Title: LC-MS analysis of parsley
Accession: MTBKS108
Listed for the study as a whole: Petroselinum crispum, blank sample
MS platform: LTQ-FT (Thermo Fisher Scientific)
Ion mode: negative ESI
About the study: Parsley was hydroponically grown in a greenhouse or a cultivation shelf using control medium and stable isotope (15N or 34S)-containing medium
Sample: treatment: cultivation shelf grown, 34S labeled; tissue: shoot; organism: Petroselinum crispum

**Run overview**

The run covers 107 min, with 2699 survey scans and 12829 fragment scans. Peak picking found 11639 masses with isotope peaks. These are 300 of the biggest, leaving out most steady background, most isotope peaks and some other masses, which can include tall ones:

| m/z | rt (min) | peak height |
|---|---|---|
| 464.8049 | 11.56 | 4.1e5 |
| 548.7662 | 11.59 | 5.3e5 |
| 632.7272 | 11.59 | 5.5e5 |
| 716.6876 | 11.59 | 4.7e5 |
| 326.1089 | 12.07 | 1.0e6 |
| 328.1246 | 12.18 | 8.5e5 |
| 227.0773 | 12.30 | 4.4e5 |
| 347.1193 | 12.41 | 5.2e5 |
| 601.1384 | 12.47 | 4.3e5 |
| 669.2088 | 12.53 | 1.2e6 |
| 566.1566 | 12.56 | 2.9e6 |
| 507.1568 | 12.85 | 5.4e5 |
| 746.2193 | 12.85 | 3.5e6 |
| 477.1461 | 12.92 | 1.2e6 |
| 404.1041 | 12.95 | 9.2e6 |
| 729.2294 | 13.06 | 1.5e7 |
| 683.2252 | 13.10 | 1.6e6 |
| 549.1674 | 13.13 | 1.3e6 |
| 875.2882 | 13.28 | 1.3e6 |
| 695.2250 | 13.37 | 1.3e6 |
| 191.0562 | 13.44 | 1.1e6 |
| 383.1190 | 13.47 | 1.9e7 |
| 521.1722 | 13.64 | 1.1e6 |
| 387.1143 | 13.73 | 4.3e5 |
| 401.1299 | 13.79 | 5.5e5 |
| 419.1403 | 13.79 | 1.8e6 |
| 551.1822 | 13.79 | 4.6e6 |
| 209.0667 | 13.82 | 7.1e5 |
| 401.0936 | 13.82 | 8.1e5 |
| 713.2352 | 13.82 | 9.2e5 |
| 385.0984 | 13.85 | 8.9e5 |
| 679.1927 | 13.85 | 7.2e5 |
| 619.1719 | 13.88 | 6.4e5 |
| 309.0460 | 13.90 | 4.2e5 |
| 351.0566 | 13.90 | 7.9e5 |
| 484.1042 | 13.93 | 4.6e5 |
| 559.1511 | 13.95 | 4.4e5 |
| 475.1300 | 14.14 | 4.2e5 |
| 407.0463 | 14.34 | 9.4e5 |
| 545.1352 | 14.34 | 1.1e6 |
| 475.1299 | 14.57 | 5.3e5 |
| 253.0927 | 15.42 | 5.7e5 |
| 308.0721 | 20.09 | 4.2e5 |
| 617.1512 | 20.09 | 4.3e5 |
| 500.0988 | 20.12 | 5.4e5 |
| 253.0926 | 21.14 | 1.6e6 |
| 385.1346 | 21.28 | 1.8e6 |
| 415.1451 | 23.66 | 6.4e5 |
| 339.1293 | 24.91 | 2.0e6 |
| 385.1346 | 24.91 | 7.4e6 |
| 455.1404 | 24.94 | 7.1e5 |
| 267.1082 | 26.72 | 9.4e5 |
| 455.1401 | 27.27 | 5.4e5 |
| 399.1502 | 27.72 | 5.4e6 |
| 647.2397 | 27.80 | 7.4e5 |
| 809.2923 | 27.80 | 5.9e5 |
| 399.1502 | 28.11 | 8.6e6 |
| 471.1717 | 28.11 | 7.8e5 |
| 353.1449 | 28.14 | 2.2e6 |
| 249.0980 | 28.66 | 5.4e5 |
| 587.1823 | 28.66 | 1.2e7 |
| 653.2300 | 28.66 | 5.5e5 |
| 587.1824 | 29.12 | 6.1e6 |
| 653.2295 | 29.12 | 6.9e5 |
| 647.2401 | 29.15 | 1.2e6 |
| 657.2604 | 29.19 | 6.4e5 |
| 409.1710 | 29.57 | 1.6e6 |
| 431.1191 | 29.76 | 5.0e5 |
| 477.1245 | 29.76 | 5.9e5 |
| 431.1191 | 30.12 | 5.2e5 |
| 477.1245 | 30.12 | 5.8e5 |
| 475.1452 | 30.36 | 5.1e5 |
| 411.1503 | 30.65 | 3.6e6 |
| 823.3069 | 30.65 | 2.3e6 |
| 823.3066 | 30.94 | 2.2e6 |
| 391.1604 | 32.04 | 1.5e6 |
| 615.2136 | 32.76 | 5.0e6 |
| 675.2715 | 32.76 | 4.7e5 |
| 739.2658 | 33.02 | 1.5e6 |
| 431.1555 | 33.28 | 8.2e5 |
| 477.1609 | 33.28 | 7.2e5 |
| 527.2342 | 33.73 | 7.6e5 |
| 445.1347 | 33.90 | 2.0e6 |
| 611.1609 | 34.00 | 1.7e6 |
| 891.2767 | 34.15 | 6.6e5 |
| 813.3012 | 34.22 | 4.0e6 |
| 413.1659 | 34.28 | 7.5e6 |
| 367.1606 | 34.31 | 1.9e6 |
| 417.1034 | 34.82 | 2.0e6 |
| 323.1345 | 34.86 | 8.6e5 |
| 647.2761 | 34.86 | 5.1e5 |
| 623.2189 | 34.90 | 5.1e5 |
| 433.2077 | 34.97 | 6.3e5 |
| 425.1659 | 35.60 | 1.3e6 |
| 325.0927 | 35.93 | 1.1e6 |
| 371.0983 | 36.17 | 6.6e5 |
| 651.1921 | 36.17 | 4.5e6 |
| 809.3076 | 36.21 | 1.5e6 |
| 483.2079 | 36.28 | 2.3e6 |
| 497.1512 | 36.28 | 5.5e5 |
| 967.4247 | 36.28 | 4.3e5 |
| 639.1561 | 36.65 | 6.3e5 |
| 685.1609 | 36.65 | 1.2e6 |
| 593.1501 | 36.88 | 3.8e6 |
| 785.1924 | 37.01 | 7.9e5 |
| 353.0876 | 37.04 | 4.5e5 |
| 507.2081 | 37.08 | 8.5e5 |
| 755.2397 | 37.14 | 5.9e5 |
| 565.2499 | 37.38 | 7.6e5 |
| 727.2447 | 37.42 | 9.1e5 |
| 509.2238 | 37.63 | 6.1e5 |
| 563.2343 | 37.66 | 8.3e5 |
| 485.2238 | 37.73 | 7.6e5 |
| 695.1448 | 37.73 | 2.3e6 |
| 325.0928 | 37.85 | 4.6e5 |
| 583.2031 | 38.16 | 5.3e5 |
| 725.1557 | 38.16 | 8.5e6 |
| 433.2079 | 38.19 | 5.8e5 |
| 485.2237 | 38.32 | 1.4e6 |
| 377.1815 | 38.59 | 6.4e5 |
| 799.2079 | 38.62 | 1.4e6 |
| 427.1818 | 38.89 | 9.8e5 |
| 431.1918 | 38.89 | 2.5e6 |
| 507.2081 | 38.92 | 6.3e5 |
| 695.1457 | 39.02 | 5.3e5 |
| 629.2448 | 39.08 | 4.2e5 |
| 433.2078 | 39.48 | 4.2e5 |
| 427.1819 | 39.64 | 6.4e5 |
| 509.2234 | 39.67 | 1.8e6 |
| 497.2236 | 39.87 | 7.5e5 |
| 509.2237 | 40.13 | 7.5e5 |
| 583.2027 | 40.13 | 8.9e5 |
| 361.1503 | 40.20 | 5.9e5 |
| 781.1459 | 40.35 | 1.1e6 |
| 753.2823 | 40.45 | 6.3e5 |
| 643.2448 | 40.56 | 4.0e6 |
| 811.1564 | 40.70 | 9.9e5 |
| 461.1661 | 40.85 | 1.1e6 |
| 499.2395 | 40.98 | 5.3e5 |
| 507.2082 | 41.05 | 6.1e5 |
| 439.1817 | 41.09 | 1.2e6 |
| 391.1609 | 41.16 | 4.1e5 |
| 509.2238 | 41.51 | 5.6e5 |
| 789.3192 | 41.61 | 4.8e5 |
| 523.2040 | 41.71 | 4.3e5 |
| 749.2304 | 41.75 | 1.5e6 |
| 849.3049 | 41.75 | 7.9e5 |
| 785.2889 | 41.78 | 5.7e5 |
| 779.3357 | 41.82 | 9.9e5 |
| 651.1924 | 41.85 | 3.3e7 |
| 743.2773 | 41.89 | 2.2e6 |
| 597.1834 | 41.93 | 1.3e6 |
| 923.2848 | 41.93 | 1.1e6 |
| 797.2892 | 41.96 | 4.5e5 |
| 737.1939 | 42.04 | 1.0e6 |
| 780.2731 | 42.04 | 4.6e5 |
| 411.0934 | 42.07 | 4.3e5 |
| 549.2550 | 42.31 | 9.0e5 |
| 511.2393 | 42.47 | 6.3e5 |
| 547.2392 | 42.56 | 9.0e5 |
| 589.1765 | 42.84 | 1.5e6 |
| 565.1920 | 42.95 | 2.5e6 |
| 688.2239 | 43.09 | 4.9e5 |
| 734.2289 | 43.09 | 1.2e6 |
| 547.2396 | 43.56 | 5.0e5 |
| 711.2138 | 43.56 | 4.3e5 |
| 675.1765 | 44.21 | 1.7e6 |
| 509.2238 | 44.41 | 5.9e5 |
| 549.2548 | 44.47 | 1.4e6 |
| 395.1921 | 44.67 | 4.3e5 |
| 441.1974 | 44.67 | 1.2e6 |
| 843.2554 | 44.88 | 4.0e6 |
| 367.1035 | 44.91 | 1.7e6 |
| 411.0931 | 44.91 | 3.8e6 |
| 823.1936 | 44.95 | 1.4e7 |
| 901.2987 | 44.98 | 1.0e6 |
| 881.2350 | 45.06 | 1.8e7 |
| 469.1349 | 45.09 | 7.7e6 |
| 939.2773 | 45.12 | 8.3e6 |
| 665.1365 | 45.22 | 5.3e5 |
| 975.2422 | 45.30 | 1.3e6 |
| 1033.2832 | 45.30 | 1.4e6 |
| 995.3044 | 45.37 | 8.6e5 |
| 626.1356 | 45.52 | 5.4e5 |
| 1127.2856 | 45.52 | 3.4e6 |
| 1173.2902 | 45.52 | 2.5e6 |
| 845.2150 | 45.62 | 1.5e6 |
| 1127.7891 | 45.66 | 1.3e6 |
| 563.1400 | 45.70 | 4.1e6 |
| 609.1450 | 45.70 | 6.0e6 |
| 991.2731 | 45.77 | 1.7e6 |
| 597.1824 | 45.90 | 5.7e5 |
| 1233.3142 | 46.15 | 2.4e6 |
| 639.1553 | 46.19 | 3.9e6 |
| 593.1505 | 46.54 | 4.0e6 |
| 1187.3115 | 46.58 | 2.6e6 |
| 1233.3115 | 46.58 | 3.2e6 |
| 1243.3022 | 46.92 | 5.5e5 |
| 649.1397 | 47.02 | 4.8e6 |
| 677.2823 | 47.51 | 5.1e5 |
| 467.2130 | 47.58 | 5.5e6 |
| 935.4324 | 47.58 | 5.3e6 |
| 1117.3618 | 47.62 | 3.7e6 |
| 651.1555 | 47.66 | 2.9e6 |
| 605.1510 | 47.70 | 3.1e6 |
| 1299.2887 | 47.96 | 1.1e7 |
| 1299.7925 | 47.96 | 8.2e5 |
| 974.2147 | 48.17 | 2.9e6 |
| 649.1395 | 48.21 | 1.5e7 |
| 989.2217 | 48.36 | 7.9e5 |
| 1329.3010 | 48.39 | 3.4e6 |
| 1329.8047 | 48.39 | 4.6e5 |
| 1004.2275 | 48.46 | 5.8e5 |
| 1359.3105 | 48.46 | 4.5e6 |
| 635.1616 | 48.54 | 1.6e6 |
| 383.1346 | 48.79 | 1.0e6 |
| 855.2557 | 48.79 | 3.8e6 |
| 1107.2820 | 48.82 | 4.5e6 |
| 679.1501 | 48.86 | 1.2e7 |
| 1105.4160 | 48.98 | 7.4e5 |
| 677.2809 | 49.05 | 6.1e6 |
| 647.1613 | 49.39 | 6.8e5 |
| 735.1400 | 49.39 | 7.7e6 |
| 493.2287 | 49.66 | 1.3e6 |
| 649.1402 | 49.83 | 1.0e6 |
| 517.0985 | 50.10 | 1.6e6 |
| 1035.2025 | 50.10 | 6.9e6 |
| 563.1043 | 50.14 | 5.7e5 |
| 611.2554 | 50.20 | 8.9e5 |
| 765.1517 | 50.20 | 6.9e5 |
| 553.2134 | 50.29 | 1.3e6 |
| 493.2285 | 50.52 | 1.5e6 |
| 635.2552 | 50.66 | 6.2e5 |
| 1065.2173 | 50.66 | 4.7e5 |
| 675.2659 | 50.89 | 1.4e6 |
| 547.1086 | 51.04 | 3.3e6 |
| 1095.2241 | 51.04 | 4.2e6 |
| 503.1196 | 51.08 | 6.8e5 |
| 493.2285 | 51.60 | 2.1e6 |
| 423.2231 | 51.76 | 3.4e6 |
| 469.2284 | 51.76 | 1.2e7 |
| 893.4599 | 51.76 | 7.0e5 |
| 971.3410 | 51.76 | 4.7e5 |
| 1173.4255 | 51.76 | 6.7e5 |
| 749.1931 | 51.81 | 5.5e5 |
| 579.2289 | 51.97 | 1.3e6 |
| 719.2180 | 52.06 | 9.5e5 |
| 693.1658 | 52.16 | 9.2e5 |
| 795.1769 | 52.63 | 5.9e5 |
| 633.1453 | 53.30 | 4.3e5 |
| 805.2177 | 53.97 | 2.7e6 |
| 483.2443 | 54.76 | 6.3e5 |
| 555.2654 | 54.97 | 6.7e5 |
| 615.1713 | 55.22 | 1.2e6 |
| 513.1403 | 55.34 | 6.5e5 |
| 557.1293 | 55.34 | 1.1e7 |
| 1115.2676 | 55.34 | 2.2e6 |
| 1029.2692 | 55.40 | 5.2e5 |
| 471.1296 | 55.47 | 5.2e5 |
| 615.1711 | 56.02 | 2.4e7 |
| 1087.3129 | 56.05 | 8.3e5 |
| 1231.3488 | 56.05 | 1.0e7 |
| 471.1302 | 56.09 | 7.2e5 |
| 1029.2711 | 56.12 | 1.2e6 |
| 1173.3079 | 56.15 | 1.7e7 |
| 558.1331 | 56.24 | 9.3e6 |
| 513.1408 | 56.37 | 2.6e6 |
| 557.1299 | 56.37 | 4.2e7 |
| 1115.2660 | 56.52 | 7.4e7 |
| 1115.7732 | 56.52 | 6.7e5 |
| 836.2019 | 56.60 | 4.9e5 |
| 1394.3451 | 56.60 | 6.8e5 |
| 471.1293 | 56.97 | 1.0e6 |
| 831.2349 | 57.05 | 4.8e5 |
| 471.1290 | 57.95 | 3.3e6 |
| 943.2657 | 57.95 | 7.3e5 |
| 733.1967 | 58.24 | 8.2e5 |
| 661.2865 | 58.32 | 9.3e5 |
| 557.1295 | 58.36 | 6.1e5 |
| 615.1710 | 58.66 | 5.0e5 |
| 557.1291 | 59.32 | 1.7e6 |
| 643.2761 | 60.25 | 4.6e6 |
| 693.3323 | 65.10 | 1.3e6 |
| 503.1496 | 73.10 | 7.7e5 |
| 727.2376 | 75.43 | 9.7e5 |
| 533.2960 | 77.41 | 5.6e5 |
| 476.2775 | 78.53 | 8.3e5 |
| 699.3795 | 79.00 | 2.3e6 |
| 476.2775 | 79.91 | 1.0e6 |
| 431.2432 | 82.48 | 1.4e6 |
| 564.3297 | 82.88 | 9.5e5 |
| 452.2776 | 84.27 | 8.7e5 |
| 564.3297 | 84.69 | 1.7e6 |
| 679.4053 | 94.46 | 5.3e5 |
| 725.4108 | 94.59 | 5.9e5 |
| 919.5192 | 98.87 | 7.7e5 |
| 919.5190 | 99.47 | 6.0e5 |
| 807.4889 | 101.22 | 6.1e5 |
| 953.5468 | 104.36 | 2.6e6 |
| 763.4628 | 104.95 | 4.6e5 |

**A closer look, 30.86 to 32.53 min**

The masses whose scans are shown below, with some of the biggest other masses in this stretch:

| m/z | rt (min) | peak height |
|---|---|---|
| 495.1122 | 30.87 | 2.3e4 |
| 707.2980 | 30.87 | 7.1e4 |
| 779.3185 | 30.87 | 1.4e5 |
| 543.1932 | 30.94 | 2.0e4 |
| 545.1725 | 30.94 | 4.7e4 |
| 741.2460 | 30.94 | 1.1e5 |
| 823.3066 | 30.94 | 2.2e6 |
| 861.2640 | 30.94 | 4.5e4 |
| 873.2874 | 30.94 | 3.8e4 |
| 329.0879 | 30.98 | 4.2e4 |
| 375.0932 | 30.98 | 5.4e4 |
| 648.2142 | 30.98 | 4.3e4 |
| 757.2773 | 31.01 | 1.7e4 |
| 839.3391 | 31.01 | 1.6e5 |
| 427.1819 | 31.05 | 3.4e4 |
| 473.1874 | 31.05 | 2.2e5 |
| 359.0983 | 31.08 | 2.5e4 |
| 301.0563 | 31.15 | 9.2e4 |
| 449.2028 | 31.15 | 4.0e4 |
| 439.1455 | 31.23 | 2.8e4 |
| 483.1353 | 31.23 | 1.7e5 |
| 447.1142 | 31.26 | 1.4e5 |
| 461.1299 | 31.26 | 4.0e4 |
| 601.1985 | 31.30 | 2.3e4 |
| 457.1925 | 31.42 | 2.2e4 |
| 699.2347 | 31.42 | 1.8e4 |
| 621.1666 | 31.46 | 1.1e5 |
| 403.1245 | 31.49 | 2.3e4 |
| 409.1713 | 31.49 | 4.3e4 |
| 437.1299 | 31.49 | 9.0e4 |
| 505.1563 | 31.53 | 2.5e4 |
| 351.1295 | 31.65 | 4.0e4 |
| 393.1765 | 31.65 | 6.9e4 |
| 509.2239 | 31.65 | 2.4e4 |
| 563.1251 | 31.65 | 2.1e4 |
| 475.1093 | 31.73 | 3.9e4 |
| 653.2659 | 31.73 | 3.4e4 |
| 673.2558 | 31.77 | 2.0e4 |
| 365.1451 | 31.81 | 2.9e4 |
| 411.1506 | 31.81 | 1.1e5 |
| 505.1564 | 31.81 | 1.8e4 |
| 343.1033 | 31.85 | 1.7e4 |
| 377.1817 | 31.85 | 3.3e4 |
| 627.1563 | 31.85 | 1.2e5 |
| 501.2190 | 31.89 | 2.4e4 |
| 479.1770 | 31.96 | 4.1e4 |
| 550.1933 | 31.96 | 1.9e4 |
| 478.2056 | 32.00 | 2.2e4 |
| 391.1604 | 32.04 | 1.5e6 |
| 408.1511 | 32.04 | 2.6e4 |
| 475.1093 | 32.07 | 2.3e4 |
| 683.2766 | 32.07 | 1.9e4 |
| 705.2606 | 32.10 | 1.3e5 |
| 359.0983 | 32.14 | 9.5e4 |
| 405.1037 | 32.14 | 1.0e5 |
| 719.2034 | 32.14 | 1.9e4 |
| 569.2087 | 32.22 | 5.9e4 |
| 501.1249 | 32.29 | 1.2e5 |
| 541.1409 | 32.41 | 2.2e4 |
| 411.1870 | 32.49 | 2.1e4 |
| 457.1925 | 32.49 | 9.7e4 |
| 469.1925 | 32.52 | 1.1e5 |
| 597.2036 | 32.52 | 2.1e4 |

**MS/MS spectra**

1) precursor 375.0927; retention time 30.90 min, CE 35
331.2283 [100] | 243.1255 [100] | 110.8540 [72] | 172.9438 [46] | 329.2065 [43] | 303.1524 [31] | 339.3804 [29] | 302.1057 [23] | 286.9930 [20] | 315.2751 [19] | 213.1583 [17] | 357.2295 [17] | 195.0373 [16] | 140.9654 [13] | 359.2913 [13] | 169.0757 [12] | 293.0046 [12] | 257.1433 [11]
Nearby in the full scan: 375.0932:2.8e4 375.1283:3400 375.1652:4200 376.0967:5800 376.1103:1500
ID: Best ion formula, uncertain: C15H19O11-. This scan alone may not settle the call. Much of the strong signal is not assigned to this ion.

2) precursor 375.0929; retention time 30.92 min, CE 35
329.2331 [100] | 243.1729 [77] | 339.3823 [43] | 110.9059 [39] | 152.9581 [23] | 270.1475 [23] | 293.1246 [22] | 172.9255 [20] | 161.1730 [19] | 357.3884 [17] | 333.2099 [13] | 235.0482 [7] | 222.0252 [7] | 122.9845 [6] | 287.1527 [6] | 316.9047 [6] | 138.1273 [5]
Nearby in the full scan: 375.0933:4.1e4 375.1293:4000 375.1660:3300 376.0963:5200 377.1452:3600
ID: Best ion formula, uncertain: C15H19O11-. This scan alone may not settle the call. Much of the strong signal is not assigned to this ion.

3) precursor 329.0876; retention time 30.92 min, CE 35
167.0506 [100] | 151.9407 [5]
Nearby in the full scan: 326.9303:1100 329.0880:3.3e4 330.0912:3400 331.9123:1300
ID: Best ion formula, uncertain: C14H17O9-. This ion alone may not settle the call.
Peak formulas, by exact mass: m/z 167.0506 C12H7O-

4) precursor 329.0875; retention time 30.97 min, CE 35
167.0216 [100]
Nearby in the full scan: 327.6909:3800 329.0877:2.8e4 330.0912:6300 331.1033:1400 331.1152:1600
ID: Best ion formula, uncertain: C14H17O9-. This ion alone may not settle the call. Much of the strong signal is not assigned to this ion.

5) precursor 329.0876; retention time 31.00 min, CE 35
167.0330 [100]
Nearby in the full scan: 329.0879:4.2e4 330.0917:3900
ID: Best ion formula, uncertain: C14H17O9-. This ion alone may not settle the call. Much of the strong signal is not assigned to this ion.

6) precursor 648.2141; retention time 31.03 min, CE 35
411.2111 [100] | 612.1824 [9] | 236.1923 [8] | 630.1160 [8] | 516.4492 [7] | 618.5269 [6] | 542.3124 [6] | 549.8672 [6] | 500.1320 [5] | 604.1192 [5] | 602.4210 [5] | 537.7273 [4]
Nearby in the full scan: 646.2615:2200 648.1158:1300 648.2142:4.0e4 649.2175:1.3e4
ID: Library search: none. Formula candidates: C27H38NO17- 0.16.

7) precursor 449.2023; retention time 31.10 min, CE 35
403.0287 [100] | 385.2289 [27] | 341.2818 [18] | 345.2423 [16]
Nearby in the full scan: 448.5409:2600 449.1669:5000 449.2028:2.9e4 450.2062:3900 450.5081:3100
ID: Best ion formula, uncertain: C20H33O11-. This scan alone may not settle the call. Much of the strong signal is not assigned to this ion.

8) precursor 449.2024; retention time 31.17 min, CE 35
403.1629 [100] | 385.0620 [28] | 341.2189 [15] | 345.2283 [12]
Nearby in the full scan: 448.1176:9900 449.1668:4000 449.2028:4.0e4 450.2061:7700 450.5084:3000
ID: Best ion formula, uncertain: C20H33O11-. This scan alone may not settle the call.
Peak formulas, by exact mass: m/z 403.1629 C18H27O10- (C2H6O lost)

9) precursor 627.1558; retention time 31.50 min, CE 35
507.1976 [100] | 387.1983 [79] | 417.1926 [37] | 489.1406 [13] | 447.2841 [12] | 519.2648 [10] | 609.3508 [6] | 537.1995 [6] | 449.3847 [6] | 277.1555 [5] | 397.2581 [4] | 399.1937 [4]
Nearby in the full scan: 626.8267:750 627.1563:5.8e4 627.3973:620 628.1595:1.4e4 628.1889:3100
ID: Best ion formula, uncertain: C27H31O17-. This scan alone may not settle the call.
Peak formulas, by exact mass: m/z 417.1926 C23H29O7-; m/z 489.1406 C24H25O11-

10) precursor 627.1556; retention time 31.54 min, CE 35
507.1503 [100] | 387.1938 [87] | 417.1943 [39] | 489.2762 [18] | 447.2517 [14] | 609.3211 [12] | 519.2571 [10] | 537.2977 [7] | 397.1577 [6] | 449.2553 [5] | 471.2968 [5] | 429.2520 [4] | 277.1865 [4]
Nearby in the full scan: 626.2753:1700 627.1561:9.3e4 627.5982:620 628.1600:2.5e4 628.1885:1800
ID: Best ion formula, uncertain: C27H31O17-. This scan alone may not settle the call.

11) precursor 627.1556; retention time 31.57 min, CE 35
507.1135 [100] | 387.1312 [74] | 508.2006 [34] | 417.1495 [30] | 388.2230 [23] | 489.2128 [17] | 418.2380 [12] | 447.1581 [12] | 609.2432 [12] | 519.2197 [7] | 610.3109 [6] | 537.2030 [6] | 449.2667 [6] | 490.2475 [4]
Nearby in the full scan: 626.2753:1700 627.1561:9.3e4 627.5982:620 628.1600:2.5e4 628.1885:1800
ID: Best ion formula, uncertain: C27H31O17-. This scan alone may not settle the call.
Peak formulas, by exact mass: m/z 387.1312 C17H23O10-; m/z 507.1135 C23H23O13-

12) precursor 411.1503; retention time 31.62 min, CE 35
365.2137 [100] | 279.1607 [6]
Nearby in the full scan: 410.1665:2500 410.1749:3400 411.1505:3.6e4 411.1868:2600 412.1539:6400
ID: The ion is C16H27O12-. This scan alone may not settle the call. Much of the strong signal is not assigned to this ion.

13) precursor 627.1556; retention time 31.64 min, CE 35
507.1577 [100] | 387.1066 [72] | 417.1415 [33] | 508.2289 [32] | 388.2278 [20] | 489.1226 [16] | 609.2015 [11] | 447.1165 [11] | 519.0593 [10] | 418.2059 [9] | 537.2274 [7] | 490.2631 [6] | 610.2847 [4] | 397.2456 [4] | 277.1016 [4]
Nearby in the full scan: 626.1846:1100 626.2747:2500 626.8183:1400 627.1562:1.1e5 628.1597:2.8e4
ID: Best ion formula, uncertain: C27H31O17-. Much of the strong signal is not assigned to this ion.

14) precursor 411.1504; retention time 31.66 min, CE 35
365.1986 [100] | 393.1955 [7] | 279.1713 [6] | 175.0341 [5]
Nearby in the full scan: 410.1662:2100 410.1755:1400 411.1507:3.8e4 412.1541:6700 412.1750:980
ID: Best ion formula, uncertain: C16H27O12-. This scan alone may not settle the call. Much of the strong signal is not assigned to this ion.

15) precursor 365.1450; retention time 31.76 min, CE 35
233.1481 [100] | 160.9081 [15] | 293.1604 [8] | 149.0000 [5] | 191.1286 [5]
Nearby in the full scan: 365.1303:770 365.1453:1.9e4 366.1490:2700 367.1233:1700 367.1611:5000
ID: Best ion formula, uncertain: C15H25O10-. This ion alone may not settle the call. Much of the strong signal is not assigned to this ion.

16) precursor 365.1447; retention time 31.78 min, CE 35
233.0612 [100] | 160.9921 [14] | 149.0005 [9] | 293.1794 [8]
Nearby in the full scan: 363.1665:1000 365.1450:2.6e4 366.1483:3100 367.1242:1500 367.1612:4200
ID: Best ion formula, uncertain: C15H25O10-. This ion alone may not settle the call. Much of the strong signal is not assigned to this ion.

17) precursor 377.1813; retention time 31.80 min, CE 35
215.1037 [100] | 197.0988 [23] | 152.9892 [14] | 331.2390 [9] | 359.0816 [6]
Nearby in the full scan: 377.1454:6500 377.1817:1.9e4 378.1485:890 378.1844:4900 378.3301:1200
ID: The ion is C17H29O9-. This ion alone may not settle the call. Much of the strong signal is not assigned to this ion.

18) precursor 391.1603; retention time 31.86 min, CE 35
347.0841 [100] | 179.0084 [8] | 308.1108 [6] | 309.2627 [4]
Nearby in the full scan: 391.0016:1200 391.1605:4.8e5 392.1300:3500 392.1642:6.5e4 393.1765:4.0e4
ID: Best ion formula, uncertain: C17H27O10-. This scan alone may not settle the call. Much of the strong signal is not assigned to this ion.

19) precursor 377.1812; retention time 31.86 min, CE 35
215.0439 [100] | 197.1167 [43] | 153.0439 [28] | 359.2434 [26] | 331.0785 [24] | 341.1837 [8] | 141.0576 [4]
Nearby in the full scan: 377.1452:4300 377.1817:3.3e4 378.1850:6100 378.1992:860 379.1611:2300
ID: The ion is C17H29O9-. This ion alone may not settle the call. Much of the strong signal is not assigned to this ion.

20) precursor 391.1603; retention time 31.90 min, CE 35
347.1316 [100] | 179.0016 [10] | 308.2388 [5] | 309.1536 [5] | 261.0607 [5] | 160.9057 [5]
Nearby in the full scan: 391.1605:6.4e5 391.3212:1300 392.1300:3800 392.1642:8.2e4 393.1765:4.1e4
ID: Best ion formula, uncertain: C17H27O10-. This scan alone may not settle the call.

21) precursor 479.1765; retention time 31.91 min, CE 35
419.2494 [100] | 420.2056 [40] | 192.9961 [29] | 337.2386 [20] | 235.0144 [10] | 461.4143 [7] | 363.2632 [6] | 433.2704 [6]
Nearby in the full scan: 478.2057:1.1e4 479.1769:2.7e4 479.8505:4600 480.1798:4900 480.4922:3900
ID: Best ion formula, uncertain: C18H32NaO13-. This ion alone may not settle the call. Much of the strong signal is not assigned to this ion.

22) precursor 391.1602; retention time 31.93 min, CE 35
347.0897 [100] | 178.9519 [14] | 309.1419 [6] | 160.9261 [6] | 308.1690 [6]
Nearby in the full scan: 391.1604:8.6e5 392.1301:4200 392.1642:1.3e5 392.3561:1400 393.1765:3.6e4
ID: Best ion formula, uncertain: C17H27O10-. This scan alone may not settle the call. Much of the strong signal is not assigned to this ion.

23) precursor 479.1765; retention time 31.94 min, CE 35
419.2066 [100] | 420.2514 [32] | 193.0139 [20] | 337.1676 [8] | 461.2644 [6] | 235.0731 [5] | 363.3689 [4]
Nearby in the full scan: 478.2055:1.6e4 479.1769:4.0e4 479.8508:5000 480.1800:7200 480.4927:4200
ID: Best ion formula, uncertain: C18H32NaO13-. This ion alone may not settle the call. Much of the strong signal is not assigned to this ion.

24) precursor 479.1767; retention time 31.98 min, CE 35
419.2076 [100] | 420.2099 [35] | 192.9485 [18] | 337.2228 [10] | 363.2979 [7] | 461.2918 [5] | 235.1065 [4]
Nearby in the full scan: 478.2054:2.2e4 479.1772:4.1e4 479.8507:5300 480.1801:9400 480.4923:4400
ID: Best ion formula, uncertain: C18H32NaO13-. This ion alone may not settle the call. Much of the strong signal is not assigned to this ion.

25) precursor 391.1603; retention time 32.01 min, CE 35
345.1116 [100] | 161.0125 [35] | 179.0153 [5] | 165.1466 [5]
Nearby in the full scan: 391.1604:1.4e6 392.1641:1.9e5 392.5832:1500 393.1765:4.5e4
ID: Best ion formula, uncertain: C17H27O10-. This scan alone may not settle the call. Much of the strong signal is not assigned to this ion.

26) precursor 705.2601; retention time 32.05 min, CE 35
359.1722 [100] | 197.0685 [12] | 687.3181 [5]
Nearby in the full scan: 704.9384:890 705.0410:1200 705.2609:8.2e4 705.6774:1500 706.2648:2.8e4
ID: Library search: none. Formula candidates: C42H39F2N2O4S- 0.15.

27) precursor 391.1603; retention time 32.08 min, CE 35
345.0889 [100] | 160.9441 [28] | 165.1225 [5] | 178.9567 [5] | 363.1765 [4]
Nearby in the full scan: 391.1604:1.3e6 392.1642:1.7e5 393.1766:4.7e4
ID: Best ion formula, uncertain: C17H27O10-. This scan alone may not settle the call. Much of the strong signal is not assigned to this ion.

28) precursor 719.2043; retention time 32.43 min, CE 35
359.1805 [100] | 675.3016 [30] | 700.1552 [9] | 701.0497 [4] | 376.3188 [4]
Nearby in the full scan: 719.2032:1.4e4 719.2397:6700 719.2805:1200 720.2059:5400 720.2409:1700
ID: Best ion formula, uncertain: C30H39O20-.
Peak formulas, by exact mass: m/z 359.1805 C28H23-

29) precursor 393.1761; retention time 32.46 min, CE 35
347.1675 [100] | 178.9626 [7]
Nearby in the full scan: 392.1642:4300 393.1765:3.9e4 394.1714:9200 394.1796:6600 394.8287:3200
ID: Best ion formula, uncertain: C17H29O10-. This scan alone may not settle the call.

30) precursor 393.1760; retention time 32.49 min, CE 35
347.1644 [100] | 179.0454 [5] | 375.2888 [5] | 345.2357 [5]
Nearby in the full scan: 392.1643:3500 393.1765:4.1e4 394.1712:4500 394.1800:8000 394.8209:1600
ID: Best ion formula, uncertain: C17H29O10-. This scan alone may not settle the call. Much of the strong signal is not assigned to this ion.

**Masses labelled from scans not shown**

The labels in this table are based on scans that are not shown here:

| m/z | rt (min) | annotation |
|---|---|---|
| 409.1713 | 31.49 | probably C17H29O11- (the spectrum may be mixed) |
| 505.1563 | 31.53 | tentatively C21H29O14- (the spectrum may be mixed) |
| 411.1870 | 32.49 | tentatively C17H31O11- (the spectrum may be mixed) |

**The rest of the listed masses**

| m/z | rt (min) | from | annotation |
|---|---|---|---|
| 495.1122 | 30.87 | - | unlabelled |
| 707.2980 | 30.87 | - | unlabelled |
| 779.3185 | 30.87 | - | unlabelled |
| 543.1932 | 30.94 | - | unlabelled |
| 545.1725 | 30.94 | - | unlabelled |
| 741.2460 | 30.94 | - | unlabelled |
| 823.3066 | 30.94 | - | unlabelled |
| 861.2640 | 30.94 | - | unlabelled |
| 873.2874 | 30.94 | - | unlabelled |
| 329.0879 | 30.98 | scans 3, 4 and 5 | tentatively C14H17O9- |
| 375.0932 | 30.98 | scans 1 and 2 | tentatively C15H19O11- (the spectrum may be mixed) |
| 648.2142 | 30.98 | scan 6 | unlabelled |
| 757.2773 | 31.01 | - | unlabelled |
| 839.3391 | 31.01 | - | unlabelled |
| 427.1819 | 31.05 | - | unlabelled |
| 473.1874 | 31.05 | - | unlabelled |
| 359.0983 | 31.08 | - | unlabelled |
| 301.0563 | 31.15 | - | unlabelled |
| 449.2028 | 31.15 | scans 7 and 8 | tentatively C20H33O11- (the spectrum may be mixed) |
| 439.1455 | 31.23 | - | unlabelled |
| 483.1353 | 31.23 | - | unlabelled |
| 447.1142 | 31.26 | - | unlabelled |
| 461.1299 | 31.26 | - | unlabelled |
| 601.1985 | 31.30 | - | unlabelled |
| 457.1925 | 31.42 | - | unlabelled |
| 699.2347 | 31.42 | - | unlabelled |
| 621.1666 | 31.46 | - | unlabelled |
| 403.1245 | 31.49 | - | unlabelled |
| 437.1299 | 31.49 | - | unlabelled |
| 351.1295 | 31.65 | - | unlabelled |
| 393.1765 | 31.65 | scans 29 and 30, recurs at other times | tentatively C17H29O10- (perhaps background, or a peak's tail) |
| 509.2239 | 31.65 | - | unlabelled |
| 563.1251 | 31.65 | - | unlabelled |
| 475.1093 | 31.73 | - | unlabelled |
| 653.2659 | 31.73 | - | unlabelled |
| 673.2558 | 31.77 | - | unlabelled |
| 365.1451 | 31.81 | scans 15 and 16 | tentatively C15H25O10- (the spectrum may be mixed) |
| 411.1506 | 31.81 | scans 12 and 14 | probably C16H27O12- (the spectrum may be mixed) |
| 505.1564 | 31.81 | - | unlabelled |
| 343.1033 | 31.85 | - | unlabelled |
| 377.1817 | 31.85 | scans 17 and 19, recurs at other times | probably C17H29O9- (the spectrum may be mixed) (perhaps background, or a peak's tail) |
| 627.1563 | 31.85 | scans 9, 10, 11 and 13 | tentatively C27H31O17- |
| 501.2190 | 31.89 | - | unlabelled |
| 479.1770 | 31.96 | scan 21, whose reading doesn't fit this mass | unlabelled |
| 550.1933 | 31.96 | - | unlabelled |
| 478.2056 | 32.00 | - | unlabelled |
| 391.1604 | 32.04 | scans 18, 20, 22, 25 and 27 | tentatively C17H27O10- (the spectrum may be mixed) |
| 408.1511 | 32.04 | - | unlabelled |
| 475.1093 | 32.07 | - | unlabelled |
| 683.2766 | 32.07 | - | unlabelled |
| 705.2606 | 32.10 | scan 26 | unlabelled |
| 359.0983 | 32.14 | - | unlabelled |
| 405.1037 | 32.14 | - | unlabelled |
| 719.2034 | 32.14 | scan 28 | tentatively C30H39O20- |
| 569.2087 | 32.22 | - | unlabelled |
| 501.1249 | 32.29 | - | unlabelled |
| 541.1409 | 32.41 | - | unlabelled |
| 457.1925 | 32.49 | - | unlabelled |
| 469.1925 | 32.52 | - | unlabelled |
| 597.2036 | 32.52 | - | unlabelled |